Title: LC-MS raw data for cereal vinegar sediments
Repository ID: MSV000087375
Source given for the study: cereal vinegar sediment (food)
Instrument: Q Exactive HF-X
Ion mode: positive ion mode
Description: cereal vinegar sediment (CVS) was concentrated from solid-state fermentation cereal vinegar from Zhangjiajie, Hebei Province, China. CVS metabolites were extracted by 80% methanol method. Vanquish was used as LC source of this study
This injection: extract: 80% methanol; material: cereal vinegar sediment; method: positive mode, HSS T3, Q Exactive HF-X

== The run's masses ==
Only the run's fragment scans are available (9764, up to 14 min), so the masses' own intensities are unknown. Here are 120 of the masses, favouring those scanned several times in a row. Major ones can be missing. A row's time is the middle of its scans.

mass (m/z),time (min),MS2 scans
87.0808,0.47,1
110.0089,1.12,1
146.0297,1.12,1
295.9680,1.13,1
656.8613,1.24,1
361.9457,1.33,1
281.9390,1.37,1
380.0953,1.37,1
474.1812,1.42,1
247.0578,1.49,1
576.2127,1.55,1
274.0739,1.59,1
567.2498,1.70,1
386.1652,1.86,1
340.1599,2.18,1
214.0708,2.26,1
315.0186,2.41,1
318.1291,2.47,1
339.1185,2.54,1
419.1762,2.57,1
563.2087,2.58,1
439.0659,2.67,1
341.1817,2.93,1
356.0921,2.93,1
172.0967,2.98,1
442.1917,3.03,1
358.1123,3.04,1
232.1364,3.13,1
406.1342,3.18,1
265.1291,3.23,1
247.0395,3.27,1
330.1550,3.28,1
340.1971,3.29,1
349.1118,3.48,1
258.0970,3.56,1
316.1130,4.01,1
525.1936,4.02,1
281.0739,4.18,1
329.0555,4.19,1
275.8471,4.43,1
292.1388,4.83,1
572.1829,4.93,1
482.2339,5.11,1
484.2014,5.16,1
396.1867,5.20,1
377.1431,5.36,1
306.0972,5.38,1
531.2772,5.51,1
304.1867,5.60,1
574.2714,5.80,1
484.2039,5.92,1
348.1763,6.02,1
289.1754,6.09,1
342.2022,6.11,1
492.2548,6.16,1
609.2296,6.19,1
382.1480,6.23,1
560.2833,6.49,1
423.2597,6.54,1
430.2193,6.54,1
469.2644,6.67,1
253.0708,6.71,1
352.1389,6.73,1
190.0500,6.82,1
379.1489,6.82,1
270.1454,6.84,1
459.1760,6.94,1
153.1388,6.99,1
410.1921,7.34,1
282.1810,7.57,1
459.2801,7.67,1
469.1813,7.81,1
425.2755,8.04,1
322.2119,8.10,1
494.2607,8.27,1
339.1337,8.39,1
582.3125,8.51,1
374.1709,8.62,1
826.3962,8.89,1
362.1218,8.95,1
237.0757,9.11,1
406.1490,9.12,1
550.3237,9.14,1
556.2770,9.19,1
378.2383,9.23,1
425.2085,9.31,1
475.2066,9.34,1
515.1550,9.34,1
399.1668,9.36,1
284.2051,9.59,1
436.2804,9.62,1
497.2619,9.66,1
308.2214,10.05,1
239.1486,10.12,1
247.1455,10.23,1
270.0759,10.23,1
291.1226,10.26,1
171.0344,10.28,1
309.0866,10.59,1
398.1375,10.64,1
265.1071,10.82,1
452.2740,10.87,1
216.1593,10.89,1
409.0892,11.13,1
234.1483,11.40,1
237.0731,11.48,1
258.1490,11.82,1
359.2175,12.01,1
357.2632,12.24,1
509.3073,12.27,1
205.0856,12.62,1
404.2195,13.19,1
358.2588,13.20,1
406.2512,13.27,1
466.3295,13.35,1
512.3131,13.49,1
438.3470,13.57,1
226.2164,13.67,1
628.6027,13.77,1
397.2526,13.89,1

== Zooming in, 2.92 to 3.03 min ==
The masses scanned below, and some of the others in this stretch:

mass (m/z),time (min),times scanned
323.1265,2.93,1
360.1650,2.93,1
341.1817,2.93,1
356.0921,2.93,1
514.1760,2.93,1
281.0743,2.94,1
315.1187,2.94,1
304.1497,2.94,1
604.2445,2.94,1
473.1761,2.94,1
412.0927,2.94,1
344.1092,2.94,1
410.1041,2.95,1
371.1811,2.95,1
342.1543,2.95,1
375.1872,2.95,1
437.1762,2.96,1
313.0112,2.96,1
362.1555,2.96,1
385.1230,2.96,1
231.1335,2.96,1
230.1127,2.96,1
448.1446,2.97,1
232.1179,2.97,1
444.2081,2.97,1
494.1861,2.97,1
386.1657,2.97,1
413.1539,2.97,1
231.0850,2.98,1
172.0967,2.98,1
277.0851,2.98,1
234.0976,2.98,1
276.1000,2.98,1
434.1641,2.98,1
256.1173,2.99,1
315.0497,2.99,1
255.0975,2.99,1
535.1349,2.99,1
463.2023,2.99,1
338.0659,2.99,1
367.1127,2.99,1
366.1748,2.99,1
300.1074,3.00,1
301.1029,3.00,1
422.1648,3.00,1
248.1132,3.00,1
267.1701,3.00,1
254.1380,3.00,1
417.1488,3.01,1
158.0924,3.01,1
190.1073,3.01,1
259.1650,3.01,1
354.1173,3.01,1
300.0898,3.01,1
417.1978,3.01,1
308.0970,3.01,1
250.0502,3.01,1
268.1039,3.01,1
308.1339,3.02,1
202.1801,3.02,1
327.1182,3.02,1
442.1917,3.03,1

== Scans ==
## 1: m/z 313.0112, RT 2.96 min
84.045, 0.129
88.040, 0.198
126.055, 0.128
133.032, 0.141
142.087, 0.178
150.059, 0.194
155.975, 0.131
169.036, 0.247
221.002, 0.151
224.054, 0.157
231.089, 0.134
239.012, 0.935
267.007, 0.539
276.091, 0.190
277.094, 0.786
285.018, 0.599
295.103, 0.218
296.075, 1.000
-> Mass differences fit CO to 285.018, CH2O2 to 267.007, C2H2O3 to 239.012. By mass alone: 88.040 C3H6NO2+, 84.045 C4H6NO+. No confident formula. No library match.

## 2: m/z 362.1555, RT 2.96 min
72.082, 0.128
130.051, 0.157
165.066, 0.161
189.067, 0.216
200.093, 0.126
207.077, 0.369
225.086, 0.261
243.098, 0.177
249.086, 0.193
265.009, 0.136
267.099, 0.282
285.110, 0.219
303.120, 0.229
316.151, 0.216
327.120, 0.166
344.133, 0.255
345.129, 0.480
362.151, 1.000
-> Mass differences fit H2O + NH3 to 327.120, CH2O2 to 316.151. By mass alone: 130.051 C5H8NO3+, 72.082 C4H10N+. No confident formula. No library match.

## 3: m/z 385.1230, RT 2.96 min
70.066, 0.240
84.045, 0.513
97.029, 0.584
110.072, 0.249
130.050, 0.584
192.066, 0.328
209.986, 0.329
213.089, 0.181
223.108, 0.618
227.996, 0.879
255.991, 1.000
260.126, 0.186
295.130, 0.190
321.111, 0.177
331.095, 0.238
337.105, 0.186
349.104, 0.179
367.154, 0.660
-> Mass differences fit 2 H2O to 349.104. By mass alone: 130.050 C5H8NO3+, 110.072 C5H8N3+, 97.029 C5H5O2+, 84.045 C4H6NO+, 70.066 C4H8N+. Commonly read as 110.072 (histidine immonium), 84.045 (glutamate or glutamine fragment), 70.066 (proline immonium), though other structures fit. No confident formula. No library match.

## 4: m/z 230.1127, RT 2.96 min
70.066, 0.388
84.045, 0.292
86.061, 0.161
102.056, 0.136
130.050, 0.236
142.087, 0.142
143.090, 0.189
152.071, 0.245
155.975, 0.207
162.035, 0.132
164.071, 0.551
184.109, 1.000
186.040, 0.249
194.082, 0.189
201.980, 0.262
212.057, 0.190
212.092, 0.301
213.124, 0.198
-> C9H16N3O4+; most likely C9H15N3O4 as [M+H]+. No structure assigned. Confidence 0.72.
Annotated peaks:
  184.109: C8H14N3O2+ loss of CH2O2
  152.071: C8H10NO2+ loss of CH6N2O2
  142.087: C7H12NO2+ loss of C2H4N2O2
  130.050: C5H8NO3+ loss of C4H8N2O
  102.056: C4H8NO2+ loss of C5H8N2O2
  86.061: C4H8NO+ loss of C5H8N2O3
  84.045: C4H6NO+ loss of C5H10N2O3
  70.066: C4H8N+ loss of C5H8N2O4

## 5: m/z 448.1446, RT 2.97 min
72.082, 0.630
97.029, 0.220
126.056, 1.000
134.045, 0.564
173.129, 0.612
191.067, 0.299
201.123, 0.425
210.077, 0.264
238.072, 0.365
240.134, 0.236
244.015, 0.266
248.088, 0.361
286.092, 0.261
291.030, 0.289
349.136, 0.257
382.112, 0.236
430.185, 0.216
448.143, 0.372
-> By mass alone: 126.056 C6H8NO2+, 97.029 C5H5O2+, 72.082 C4H10N+. No confident formula. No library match.

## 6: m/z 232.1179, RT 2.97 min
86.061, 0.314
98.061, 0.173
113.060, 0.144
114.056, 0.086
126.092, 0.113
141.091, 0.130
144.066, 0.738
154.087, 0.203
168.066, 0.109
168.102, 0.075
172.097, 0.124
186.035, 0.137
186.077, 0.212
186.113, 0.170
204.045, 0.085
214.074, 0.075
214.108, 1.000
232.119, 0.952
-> Composition C10H18NO5+; not identified further. Confidence 1.00.
Annotated peaks:
  232.119: C10H18NO5+ precursor
  214.108: C10H16NO4+ loss of H2O
  186.113: C9H16NO3+ loss of CH2O2
  186.077: C8H12NO4+ loss of C2H6O
  172.097: C8H14NO3+ loss of C2H4O2
  168.102: C9H14NO2+ loss of CH2O2 + H2O
  168.066: C8H10NO3+
  154.087: C8H12NO2+ loss of C2H6O3
  144.066: C6H10NO3+ loss of C4H8O2
  141.091: C8H13O2+ loss of C2H5NO3
  126.092: C7H12NO+ loss of C3H6O4
  114.056: C5H8NO2+ loss of C5H10O3
  113.060: C6H9O2+ loss of C4H9NO3
  98.061: C5H8NO+ loss of C5H10O4
  86.061: C4H8NO+ loss of C6H10O4

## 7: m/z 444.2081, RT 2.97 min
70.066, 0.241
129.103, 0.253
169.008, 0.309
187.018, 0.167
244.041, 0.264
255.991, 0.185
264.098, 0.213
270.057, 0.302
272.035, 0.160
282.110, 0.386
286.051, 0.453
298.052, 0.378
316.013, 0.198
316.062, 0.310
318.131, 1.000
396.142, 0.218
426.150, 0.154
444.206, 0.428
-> By mass alone: 129.103 C6H13N2O+. No confident formula. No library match.

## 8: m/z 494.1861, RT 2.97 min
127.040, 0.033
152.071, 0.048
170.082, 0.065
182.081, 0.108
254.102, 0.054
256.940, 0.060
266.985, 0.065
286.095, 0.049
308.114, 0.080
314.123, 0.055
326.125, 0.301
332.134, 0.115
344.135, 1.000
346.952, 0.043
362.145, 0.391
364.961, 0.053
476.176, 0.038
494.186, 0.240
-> Tentative composition C20H32NO13+. This scan alone may not settle the call. Confidence 0.65.
Annotated peaks:
  494.186: C20H32NO13+ precursor
  362.145: C15H24NO9+ loss of C5H8O4
  344.135: C15H22NO8+ loss of C5H10O5
  326.125: C15H20NO7+ loss of C5H12O6
  170.082: C8H12NO3+
  152.071: C8H10NO2+
Possible structures for C20H31NO13 [M+H]+ (probability):
  Cc1ncc(COC2OC(CO)C(OC3OC(CO)C(O)C(O)C3O)C(O)C2O)c(CO)c1O: 0.12
  something else: 0.88

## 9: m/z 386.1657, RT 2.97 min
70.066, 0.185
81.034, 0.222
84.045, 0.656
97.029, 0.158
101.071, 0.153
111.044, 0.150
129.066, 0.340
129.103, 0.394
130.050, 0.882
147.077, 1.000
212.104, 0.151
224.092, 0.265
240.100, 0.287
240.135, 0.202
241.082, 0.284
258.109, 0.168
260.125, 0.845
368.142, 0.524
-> C15H24N5O7+; most likely C15H23N5O7 as [M+H]+. No structure assigned. Confidence 0.82.
Annotated peaks:
  260.125: C10H18N3O5+ loss of C5H6N2O2
  258.109: C10H16N3O5+ loss of C5H8N2O2
  240.135: C11H18N3O3+ loss of C4H6N2O4
  240.100: C10H14N3O4+ loss of C5H10N2O3
  224.092: C11H14NO4+ loss of C4H10N4O3
  212.104: C9H14N3O3+ loss of C6H10N2O4
  147.077: C5H11N2O3+
  130.050: C5H8NO3+
  129.103: C6H13N2O+
  129.066: C5H9N2O2+
  111.044: C6H7O2+
  101.071: C4H9N2O+
  97.029: C5H5O2+
  84.045: C4H6NO+
  81.034: C5H5O+
  70.066: C4H8N+

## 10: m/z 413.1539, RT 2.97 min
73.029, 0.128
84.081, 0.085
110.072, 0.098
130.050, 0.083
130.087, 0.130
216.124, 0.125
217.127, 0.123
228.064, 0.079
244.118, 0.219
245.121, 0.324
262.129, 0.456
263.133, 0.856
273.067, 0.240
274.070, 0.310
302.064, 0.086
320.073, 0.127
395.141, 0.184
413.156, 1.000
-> By mass alone: 130.087 C6H12NO2+, 110.072 C5H8N3+, 84.081 C5H10N+. No confident formula. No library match.

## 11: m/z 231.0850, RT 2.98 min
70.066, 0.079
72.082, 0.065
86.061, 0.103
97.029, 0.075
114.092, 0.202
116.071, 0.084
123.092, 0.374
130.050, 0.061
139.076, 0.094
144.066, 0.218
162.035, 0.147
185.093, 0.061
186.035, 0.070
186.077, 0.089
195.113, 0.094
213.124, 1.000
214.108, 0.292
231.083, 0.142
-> By mass alone: 123.092 C7H11N2+, 86.061 C4H8NO+, 72.082 C4H10N+, 70.066 C4H8N+. No confident formula. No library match.

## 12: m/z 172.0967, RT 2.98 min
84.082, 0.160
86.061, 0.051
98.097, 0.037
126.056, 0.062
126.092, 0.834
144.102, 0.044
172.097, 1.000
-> Composition C8H14NO3+; not identified further. Confidence 1.00.
Annotated peaks:
  172.097: C8H14NO3+ precursor
  144.102: C7H14NO2+ loss of CO
  126.092: C7H12NO+ loss of CH2O2
  126.056: C6H8NO2+ loss of C2H6O
  98.097: C6H12N+ loss of C2H2O3
  86.061: C4H8NO+ loss of C4H6O2
  84.082: C5H10N+ loss of C3H4O3

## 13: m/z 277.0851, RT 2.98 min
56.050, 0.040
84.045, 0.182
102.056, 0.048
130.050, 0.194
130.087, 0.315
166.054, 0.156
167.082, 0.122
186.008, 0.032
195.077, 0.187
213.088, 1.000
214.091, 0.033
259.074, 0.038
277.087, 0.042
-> Composition C10H17N2O5S+; not identified further. Confidence 1.00.
Annotated peaks:
  277.087: C10H17N2O5S+ precursor
  213.088: C9H13N2O4+ loss of CH4OS
  195.077: C9H11N2O3+
  167.082: C8H11N2O2+ loss of C2H6O3S
  166.054: C5H12NO3S+ loss of C5H5NO2
  130.087: C6H12NO2+ loss of C4H5NO3S
  130.050: C5H8NO3+ loss of C5H9NO2S
  102.056: C4H8NO2+ loss of C6H9NO3S
  84.045: C4H6NO+ loss of C6H11NO4S

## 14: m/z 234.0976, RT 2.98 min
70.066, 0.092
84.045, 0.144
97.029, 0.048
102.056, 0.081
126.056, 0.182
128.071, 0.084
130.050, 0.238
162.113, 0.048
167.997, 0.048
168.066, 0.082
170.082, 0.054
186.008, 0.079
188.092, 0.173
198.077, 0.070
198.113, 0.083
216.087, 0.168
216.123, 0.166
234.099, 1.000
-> Composition C9H16NO6+; not identified further. Confidence 0.98.
Annotated peaks:
  234.099: C9H16NO6+ precursor
  216.087: C9H14NO5+ loss of H2O
  198.077: C9H12NO4+ loss of 2 H2O
  188.092: C8H14NO4+ loss of CH2O2
  170.082: C8H12NO3+ loss of CH2O2 + H2O
  168.066: C8H10NO3+
  162.113: C7H16NO3+ loss of C2O3
  130.050: C5H8NO3+ loss of C4H8O3
  128.071: C6H10NO2+ loss of C3H6O4
  126.056: C6H8NO2+ loss of C3H8O4
  102.056: C4H8NO2+ loss of C5H8O4
  97.029: C5H5O2+ loss of C4H11NO4
  84.045: C4H6NO+ loss of C5H10O5
  70.066: C4H8N+ loss of C5H8O6
Possible structures for C9H17NO7 [M+H-H2O]+ (probability):
  CC(NC(C=O)C(O)C(O)C(O)CO)C(=O)O: 0.10
  something else: 0.90

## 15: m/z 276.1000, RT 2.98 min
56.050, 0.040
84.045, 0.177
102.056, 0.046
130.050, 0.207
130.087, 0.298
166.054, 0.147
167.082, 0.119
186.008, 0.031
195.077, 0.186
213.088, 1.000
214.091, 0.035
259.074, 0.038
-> By mass alone: 167.082 C8H11N2O2+, 130.087 C6H12NO2+, 130.050 C5H8NO3+, 84.045 C4H6NO+. Commonly read as 84.045 (glutamate or glutamine fragment), though other structures fit. No confident formula. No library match.

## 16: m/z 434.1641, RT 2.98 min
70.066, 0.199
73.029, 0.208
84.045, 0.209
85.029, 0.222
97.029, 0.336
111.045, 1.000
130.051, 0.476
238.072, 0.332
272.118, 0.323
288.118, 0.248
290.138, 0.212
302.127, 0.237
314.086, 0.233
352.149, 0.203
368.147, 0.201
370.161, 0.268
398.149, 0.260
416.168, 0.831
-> C16H29NNaO11+; most likely C16H29NO11 as [M+Na]+. No structure assigned. Another ion of the same compound would help confirm this. Confidence 0.75.
Annotated peaks:
  314.086: C11H17NNaO8+ loss of C5H12O3
  238.072: C11H12NO5+
  130.051: C5H8NO3+
  111.045: C6H7O2+
  97.029: C5H5O2+
  85.029: C4H5O2+
  84.045: C4H6NO+
  73.029: C3H5O2+
  70.066: C4H8N+

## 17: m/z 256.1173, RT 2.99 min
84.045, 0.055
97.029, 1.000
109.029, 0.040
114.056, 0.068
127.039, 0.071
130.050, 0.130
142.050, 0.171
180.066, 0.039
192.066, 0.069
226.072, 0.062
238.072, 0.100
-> Composition C12H18NO5+; not identified further. Confidence 0.98.
Annotated peaks:
  226.072: C10H12NO5+ loss of C2H6
  192.066: C10H10NO3+
  142.050: C6H8NO3+ loss of C6H10O2
  130.050: C5H8NO3+ loss of C7H10O2
  127.039: C6H7O3+ loss of C6H11NO2
  114.056: C5H8NO2+ loss of C7H10O3
  109.029: C6H5O2+ loss of C6H13NO3
  97.029: C5H5O2+ loss of C7H13NO3
  84.045: C4H6NO+ loss of C8H12O4

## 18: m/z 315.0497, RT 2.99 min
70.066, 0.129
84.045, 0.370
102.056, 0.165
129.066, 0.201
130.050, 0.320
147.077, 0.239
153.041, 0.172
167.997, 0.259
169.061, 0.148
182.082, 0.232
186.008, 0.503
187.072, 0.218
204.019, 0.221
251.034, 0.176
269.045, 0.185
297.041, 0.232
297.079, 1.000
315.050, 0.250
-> Likely metal adduct ion. Confidence 0.54.

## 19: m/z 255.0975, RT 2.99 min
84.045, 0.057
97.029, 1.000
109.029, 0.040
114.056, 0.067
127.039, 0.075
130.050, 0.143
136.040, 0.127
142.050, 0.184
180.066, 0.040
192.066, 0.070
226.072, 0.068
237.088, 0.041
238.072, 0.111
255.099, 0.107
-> Composition C11H15N2O5+; not identified further. Confidence 0.99.
Annotated peaks:
  255.099: C11H15N2O5+ precursor
  238.072: C11H12NO5+ loss of NH3
  237.088: C11H13N2O4+ loss of H2O
  226.072: C10H12NO5+ loss of CH3N
  192.066: C10H10NO3+ loss of CH5NO2
  180.066: C9H10NO3+ loss of C2H5NO2
  142.050: C6H8NO3+ loss of C5H7NO2
  136.040: C7H6NO2+ loss of C4H9NO3
  130.050: C5H8NO3+ loss of C6H7NO2
  127.039: C6H7O3+ loss of C5H8N2O2
  114.056: C5H8NO2+ loss of C6H7NO3
  97.029: C5H5O2+ loss of C6H10N2O3
  84.045: C4H6NO+ loss of C7H9NO4

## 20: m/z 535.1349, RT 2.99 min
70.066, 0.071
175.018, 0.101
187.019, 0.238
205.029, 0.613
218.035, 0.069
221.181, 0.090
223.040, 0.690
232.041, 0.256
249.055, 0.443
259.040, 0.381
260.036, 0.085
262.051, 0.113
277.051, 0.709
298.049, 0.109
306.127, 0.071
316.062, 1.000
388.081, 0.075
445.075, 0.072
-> By mass alone: 70.066 C4H8N+. Tentative formulas, best first: C27H23N2O10+, score 0.24. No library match.

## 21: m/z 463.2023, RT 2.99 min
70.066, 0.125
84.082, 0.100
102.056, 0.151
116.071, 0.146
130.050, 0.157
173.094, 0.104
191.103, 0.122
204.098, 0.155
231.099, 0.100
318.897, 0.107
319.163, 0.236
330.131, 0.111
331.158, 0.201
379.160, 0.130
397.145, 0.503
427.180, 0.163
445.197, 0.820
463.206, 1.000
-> By mass alone: 130.050 C5H8NO3+, 116.071 C5H10NO2+, 102.056 C4H8NO2+, 84.082 C5H10N+, 70.066 C4H8N+. Commonly read as 70.066 (proline immonium), though other structures fit. No confident formula. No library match.

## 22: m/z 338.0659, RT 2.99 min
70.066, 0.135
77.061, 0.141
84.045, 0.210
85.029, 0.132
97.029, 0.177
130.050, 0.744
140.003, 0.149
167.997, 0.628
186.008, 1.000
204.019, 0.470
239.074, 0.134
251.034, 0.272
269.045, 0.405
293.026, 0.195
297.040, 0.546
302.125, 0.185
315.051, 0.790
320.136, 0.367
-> By mass alone: 130.050 C5H8NO3+, 97.029 C5H5O2+, 85.029 C4H5O2+, 84.045 C4H6NO+, 77.061 C3H9O2+, 70.066 C4H8N+. Commonly read as 84.045 (glutamate or glutamine fragment), though other structures fit. No confident formula. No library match.

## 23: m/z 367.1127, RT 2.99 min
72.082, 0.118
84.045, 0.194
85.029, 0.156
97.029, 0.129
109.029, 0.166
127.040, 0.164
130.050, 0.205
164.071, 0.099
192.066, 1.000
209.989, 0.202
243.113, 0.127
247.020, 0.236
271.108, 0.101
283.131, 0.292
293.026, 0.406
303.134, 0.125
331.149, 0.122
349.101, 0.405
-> By mass alone: 130.050 C5H8NO3+, 127.040 C6H7O3+, 109.029 C6H5O2+, 97.029 C5H5O2+, 85.029 C4H5O2+, 84.045 C4H6NO+, 72.082 C4H10N+. Commonly read as 84.045 (glutamate or glutamine fragment), though other structures fit. No confident formula. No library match.

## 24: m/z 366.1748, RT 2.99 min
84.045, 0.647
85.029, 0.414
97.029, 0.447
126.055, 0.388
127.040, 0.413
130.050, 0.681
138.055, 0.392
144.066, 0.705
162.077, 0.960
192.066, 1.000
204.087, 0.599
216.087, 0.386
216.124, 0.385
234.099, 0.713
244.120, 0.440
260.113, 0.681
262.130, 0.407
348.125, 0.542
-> By mass alone: 162.077 C6H12NO4+, 144.066 C6H10NO3+, 138.055 C7H8NO2+, 130.050 C5H8NO3+, 127.040 C6H7O3+, 126.055 C6H8NO2+, 97.029 C5H5O2+, 85.029 C4H5O2+, 84.045 C4H6NO+. Commonly read as 84.045 (glutamate or glutamine fragment), though other structures fit. No confident formula. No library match.

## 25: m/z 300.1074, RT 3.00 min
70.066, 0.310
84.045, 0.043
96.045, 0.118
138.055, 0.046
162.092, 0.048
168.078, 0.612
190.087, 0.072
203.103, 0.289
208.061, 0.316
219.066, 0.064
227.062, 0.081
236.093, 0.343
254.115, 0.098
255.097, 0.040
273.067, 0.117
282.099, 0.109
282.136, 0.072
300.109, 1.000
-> Mass differences fit H2O to 282.099, CH2O2 + H2O to 236.093. By mass alone: 168.078 C7H10N3O2+, 138.055 C7H8NO2+, 96.045 C5H6NO+, 84.045 C4H6NO+, 70.066 C4H8N+. Commonly read as 70.066 (proline immonium), though other structures fit. No confident formula. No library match.

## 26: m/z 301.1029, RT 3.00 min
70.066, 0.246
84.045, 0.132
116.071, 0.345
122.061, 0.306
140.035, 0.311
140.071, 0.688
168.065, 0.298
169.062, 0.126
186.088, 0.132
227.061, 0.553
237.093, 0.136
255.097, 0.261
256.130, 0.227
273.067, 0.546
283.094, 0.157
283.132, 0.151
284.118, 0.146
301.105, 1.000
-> C12H17N2O7+; most likely C12H16N2O7 as [M+H]+. No structure assigned. Confidence 0.82.
Annotated peaks:
  301.105: C12H17N2O7+ precursor
  283.094: C12H15N2O6+ loss of H2O
  169.062: C7H9N2O3+ loss of C5H8O4
  140.071: C7H10NO2+ loss of C5H7NO5
  140.035: C6H6NO3+ loss of C6H11NO4
  122.061: C7H8NO+ loss of C5H9NO6
  116.071: C5H10NO2+ loss of C7H7NO5
  84.045: C4H6NO+
  70.066: C4H8N+

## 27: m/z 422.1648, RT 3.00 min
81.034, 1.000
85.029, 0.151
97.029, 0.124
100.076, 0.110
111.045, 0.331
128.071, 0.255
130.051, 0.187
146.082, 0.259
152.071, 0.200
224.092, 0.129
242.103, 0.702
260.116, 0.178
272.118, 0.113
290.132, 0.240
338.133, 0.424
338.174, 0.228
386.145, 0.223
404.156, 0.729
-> Mass differences fit H2O to 404.156, 2 H2O to 386.145, C6H12O6 to 242.103. By mass alone: 146.082 C6H12NO3+, 130.051 C5H8NO3+, 128.071 C6H10NO2+, 111.045 C6H7O2+, 100.076 C5H10NO+, 97.029 C5H5O2+, 85.029 C4H5O2+, 81.034 C5H5O+. No confident formula. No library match.

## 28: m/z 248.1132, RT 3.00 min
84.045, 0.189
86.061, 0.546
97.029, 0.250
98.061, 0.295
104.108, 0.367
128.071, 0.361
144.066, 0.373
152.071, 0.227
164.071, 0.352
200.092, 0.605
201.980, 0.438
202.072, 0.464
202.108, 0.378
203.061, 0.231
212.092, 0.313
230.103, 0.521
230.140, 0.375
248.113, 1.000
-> C10H18NO6+; most likely C10H17NO6 as [M+H]+. No structure assigned. Confidence 0.75.
Annotated peaks:
  248.113: C10H18NO6+ precursor
  230.103: C10H16NO5+ loss of H2O
  212.092: C10H14NO4+ loss of 2 H2O
  202.108: C9H16NO4+ loss of CH2O2
  202.072: C8H12NO5+ loss of C2H6O
  200.092: C9H14NO4+ loss of CH4O2
  164.071: C9H10NO2+
  152.071: C8H10NO2+
  144.066: C6H10NO3+ loss of C4H8O3
  128.071: C6H10NO2+ loss of C4H8O4
  104.108: C5H14NO+ loss of C5H4O5
  98.061: C5H8NO+ loss of C5H10O5
  97.029: C5H5O2+ loss of C5H13NO4
  86.061: C4H8NO+ loss of C6H10O5
  84.045: C4H6NO+ loss of C6H12O5

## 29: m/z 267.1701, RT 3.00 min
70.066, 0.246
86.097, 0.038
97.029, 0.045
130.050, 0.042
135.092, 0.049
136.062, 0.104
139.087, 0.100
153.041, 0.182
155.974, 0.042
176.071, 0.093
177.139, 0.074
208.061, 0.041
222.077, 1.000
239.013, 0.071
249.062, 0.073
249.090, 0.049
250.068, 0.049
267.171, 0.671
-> By mass alone: 139.087 C7H11N2O+, 70.066 C4H8N+. Commonly read as 70.066 (proline immonium), though other structures fit. No confident formula. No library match.

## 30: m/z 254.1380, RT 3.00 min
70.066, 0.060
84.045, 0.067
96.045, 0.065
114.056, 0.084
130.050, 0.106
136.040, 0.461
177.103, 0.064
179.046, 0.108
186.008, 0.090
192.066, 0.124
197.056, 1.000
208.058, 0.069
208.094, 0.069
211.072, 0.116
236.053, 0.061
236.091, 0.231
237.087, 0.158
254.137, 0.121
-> By mass alone: 130.050 C5H8NO3+, 114.056 C5H8NO2+, 96.045 C5H6NO+, 84.045 C4H6NO+, 70.066 C4H8N+. No confident formula. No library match.

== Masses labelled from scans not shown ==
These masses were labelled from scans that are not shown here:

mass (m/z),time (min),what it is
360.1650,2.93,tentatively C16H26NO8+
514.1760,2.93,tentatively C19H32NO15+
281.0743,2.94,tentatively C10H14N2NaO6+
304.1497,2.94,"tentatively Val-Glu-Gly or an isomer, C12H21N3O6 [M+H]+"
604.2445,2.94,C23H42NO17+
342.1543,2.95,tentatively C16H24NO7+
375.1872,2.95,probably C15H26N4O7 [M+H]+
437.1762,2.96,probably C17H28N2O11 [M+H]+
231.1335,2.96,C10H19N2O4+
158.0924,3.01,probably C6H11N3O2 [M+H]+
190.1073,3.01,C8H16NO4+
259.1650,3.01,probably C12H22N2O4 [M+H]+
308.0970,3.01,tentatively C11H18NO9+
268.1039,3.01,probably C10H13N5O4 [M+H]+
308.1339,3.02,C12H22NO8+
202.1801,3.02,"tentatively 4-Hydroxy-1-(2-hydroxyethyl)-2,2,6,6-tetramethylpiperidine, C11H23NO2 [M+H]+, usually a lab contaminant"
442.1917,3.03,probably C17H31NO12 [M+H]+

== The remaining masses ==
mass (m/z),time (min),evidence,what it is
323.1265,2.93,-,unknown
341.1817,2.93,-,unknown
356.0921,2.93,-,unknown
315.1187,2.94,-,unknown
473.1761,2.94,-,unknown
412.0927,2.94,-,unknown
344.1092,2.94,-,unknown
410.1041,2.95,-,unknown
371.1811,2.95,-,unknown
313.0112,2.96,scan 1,unknown
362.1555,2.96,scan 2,unknown
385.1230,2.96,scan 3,unknown
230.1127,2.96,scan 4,probably C9H15N3O4 [M+H]+
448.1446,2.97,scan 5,unknown
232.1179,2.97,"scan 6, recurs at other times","C10H18NO5+ (perhaps background, or a peak's tail)"
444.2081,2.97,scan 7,unknown
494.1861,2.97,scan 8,tentatively C20H32NO13+
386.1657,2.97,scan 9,probably C15H23N5O7 [M+H]+
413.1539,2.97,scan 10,unknown
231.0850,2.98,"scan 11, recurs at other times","unknown (perhaps background, or a peak's tail)"
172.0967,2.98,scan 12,C8H14NO3+
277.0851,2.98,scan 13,C10H17N2O5S+
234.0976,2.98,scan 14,C9H16NO6+
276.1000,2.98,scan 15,unknown
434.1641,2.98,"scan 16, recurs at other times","probably C16H29NO11 [M+Na]+ (perhaps background, or a peak's tail)"
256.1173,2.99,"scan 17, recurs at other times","C12H18NO5+ (perhaps background, or a peak's tail)"
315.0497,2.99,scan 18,probably a metal adduct ion
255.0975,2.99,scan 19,C11H15N2O5+
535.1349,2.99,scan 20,unknown
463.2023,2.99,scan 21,unknown
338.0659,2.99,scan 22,unknown
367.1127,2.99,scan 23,unknown
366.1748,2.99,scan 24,unknown
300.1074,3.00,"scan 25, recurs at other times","unknown (perhaps background, or a peak's tail)"
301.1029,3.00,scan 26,probably C12H16N2O7 [M+H]+
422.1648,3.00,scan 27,unknown
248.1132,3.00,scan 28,probably C10H17NO6 [M+H]+
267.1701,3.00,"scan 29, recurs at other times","unknown (perhaps background, or a peak's tail)"
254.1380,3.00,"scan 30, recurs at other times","unknown (perhaps background, or a peak's tail)"
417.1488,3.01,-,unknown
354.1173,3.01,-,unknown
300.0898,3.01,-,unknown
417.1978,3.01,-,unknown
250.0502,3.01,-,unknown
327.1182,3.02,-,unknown